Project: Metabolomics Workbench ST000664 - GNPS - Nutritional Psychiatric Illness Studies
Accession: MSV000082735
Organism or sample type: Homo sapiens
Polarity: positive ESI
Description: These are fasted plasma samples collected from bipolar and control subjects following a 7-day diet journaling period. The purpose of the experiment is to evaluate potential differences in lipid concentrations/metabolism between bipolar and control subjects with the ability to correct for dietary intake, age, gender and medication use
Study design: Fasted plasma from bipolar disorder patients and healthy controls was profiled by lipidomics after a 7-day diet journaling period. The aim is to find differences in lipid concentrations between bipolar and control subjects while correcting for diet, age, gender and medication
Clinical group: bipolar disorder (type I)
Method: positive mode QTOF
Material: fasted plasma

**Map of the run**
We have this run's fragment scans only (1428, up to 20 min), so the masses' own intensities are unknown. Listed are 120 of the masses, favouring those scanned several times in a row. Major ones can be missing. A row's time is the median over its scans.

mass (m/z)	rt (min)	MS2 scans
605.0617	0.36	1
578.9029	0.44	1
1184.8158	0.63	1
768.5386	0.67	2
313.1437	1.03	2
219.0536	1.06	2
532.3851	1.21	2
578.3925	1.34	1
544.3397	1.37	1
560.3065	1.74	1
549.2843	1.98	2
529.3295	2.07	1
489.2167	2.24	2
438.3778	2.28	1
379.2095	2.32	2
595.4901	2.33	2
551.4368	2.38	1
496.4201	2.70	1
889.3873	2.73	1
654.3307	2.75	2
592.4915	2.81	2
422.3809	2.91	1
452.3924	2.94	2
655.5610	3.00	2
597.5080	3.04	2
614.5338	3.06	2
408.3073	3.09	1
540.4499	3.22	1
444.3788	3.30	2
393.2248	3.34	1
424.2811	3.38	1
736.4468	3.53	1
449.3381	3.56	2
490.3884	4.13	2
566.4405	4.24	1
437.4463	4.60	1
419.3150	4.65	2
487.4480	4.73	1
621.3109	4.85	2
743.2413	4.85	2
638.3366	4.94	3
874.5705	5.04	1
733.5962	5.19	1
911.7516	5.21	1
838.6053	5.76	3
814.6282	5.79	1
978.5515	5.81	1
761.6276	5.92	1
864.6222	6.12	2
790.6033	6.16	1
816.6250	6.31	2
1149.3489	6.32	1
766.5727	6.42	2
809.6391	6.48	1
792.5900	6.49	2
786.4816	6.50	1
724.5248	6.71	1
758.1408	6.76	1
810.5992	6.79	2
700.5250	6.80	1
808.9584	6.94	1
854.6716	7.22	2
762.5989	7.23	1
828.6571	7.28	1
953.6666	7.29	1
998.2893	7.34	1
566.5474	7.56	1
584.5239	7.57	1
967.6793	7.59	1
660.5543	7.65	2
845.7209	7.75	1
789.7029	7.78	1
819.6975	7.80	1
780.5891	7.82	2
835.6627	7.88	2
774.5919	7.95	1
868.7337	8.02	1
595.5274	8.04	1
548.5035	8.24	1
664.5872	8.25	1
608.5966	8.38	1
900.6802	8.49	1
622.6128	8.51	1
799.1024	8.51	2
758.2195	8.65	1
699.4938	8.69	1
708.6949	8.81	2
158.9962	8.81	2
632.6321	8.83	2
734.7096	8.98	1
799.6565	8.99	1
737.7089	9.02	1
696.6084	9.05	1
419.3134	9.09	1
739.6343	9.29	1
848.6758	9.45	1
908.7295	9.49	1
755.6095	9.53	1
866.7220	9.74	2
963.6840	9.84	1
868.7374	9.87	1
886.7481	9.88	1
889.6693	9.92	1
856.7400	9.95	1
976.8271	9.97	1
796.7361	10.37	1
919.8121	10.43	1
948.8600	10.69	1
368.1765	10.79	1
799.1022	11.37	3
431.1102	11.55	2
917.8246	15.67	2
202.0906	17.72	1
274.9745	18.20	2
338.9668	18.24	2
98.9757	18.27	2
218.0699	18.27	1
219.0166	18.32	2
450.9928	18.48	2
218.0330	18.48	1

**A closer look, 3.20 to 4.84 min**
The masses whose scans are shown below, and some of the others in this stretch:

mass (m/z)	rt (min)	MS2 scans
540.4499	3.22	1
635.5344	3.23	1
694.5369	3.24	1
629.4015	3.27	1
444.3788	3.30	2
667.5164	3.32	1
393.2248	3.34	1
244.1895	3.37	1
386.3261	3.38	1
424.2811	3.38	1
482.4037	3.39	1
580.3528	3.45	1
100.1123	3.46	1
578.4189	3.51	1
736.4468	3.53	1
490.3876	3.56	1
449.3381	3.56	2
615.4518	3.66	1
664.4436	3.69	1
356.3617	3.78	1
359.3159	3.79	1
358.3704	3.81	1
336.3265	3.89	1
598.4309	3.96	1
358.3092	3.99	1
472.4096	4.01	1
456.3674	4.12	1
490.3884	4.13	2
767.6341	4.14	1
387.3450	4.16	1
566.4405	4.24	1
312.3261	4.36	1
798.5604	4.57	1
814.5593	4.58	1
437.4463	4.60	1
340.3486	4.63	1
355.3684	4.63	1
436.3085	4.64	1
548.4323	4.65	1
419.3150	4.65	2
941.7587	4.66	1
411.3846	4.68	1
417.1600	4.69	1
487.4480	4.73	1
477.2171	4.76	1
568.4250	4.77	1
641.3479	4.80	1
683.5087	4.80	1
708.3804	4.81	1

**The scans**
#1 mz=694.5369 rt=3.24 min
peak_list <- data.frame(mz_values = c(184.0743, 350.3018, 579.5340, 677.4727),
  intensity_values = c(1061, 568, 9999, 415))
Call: Ion formula probably C37H77NO8P+.

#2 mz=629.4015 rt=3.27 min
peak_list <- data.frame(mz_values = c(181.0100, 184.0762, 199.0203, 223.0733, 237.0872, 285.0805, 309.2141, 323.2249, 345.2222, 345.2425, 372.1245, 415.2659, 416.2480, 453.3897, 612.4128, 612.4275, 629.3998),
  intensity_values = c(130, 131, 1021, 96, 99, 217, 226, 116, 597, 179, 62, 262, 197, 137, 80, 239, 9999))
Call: Ion formula probably C35H58NaO8+. Estimated probability 0.56.

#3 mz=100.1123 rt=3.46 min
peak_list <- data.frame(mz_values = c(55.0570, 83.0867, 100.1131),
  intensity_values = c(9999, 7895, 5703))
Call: Neutral losses: NH3 to 83.0867. Composition C6H14N+; not identified further.

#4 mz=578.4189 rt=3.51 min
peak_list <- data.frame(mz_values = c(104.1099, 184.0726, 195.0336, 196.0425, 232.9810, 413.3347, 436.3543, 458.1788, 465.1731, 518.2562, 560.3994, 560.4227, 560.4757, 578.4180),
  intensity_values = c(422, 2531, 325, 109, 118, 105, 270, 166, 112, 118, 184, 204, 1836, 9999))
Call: C30H61NO7P+; most likely C30H60NO7P as [M+H]+. No structure assigned. Estimated probability 0.74. Likely class: Glycerophospholipids. This scan alone may not settle the call.

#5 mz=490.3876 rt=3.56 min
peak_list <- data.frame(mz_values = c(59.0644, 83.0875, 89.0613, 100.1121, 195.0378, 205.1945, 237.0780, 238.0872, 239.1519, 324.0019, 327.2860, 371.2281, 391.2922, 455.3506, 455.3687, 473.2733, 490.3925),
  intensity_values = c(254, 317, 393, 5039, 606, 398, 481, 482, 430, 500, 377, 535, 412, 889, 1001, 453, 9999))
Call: Neutral losses: H2O + NH3 to 455.3506. C30H52NO4+; most likely C30H51NO4 as [M+H]+. No structure assigned. Estimated probability 0.72. Likely class: Steroids and steroid derivatives. This scan alone may not settle the call.

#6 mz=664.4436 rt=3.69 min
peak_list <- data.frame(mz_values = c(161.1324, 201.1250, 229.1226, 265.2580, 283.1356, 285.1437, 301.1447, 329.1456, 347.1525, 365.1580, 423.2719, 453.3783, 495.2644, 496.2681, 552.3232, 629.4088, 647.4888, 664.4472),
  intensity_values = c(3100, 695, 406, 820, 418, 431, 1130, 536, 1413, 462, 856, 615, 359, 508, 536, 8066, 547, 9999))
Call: Neutral losses: H2O + NH3 to 629.4088. Peaks explained: 629.4088 C37H57O8+, 161.1324 C12H17+. Ion formula probably C37H62NO9+. Estimated probability 0.64.

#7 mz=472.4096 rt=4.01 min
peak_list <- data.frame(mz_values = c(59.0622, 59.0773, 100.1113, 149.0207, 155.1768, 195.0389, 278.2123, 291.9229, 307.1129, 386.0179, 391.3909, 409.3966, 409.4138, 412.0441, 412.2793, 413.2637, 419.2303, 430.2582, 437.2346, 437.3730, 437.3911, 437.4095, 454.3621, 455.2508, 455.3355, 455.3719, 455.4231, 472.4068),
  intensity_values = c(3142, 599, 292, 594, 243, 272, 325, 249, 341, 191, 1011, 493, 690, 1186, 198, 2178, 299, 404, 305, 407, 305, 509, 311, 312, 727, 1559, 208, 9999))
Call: Neutral losses: H2O + NH3 to 437.3730. By mass alone: 100.1113 C6H14N+.

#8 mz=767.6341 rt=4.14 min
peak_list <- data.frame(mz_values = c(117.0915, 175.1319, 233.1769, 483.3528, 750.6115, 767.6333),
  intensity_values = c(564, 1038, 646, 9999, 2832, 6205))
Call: Neutral losses: NH3 to 750.6115. By mass alone: 117.0915 C6H13O2+.

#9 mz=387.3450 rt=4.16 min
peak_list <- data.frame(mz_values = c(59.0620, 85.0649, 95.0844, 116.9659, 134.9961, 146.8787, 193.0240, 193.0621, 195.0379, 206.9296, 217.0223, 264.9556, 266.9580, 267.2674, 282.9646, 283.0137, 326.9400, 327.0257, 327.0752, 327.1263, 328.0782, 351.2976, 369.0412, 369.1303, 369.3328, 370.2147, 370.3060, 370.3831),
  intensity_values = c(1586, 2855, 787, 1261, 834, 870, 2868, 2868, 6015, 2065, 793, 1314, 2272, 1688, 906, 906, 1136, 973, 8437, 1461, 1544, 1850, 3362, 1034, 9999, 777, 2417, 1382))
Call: Composition C23H47O4+; not identified further. This scan alone may not settle the call.

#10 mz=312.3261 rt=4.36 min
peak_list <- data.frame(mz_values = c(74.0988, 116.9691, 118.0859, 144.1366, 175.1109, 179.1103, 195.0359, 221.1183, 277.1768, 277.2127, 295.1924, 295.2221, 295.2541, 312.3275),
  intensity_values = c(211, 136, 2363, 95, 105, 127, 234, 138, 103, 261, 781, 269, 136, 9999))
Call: Ion formula probably C20H42NO+. The call may need more than this one scan.

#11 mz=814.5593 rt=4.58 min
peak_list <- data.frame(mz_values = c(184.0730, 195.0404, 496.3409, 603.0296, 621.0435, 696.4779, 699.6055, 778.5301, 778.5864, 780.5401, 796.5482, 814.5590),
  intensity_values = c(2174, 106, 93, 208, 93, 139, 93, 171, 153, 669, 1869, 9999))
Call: Neutral losses: H2O to 796.5482. Fragments: 796.5482 C44H79NO9P+, 496.3409 C24H51NO7P+, 184.0730 C5H15NO4P+. Ion formula probably C44H81NO10P+. Estimated probability 0.83. Likely class: Glycerophospholipids.

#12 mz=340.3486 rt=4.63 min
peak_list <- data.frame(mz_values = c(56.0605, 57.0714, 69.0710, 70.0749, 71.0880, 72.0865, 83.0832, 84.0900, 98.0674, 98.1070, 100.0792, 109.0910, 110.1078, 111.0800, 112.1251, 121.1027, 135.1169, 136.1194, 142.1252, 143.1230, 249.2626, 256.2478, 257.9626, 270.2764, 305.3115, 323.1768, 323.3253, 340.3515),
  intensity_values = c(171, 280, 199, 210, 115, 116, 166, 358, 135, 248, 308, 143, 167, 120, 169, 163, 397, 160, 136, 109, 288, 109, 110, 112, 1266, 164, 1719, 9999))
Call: Neutral losses: H2O + NH3 to 305.3115. By mass alone: 135.1169 C10H15+, 69.0710 C5H9+.

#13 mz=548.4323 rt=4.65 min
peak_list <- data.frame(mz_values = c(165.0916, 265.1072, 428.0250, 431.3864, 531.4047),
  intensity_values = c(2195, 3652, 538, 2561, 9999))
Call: Neutral losses: NH3 to 531.4047. Likely vitamin e succinate, Cc1c(C)c2c(c(C)c1OC(=O)CCC(=O)O)CCC(C)(CCCC(C)CCCC(C)CCCC(C)C)O2 or a close isomer (C33H54O5, [M+NH4]+). Estimated probability 0.90. Likely class: Prenol lipids.

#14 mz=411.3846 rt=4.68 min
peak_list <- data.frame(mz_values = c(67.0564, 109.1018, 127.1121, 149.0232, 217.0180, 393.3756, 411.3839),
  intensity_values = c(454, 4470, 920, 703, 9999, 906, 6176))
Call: Fragment formulas: 393.3756 C26H49O2+, 127.1121 C8H15O+, 109.1018 C8H13+. Ion formula probably C26H51O3+.

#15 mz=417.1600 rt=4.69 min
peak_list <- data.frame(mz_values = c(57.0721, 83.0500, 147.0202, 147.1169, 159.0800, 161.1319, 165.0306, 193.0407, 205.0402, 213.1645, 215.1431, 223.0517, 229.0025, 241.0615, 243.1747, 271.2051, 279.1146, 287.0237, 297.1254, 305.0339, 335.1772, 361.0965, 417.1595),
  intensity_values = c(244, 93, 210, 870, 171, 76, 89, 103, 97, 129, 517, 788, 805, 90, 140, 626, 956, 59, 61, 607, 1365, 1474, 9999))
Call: Neutral losses: C4H8 to 361.0965. Fragment formulas: 361.0965 C15H23O6P2+, 335.1772 C19H28O3P+. [M+H]+ of C19H30O6P2, probably CC(C)(C)c1ccc(OP2OCC3(COP(O)OC3)CO2)c(C(C)(C)C)c1. Estimated probability 0.79. Likely class: Benzene and substituted derivatives.
Structure candidates for C19H30O6P2 [M+H]+, most likely first: CC(C)(C)c1ccc(OP2OCC3(COP(O)OC3)CO2)c(C(C)(C)C)c1 79%; not listed 21%

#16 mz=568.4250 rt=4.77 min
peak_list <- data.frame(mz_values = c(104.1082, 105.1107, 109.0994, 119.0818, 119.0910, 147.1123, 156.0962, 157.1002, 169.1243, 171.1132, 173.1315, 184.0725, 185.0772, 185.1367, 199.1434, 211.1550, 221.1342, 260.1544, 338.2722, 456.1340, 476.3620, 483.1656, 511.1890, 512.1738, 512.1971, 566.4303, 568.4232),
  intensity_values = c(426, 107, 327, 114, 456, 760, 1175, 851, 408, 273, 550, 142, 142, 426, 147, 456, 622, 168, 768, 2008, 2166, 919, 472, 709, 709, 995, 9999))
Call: By mass alone: 147.1123 C6H15N2O2+, 104.1082 C5H14NO+.

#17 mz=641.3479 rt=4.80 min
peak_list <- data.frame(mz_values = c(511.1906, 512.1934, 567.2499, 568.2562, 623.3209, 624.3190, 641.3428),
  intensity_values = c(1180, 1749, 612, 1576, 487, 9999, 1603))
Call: No annotation.

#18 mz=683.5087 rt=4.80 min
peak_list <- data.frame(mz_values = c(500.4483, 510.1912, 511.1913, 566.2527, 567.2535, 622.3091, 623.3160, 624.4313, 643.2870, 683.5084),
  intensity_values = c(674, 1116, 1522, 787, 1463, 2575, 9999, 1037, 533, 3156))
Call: Ion formula probably C36H73N2NaO6P+. Some main peaks are unassigned, so the spectrum may be mixed.

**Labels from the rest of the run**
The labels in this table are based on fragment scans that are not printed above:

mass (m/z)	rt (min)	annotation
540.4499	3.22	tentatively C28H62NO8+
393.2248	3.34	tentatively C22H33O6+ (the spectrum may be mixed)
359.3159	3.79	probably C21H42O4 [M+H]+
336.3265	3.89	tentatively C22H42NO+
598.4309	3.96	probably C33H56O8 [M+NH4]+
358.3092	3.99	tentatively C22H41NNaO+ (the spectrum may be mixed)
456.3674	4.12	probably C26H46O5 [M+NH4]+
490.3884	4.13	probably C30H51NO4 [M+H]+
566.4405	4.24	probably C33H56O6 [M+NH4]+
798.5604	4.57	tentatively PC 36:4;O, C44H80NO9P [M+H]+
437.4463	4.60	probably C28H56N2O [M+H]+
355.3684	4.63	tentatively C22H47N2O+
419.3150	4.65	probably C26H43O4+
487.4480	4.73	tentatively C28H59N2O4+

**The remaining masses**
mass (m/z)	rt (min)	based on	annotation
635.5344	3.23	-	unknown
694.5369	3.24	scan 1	tentatively C37H77NO8P+
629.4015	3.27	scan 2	tentatively C35H58NaO8+
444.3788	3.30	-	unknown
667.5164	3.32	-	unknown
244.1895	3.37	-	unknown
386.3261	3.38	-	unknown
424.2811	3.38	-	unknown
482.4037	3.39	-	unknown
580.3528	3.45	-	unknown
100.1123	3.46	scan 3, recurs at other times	probably C6H14N+ (perhaps background, or a peak's tail)
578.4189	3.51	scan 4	probably C30H60NO7P [M+H]+
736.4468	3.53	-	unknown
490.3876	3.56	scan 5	probably C30H51NO4 [M+H]+
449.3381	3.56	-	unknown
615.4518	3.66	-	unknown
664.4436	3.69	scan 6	tentatively C37H62NO9+
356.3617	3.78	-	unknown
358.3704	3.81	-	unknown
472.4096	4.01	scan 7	unknown
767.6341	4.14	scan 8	unknown
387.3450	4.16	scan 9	probably C23H47O4+
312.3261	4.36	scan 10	tentatively C20H42NO+
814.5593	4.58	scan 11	tentatively C44H81NO10P+
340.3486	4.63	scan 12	unknown
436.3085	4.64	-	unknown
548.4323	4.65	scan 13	likely vitamin e succinate or an isomer, C33H54O5 [M+NH4]+
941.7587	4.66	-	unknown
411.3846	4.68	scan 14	tentatively C26H51O3+
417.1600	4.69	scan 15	likely CC(C)(C)c1ccc(OP2OCC3(COP(O)OC3)CO2)c(C(C)(C)C)c1, C19H30O6P2 [M+H]+, usually a lab contaminant
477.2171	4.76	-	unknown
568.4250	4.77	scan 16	unknown
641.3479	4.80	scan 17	unknown
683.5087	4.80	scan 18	tentatively C36H73N2NaO6P+ (the spectrum may be mixed)
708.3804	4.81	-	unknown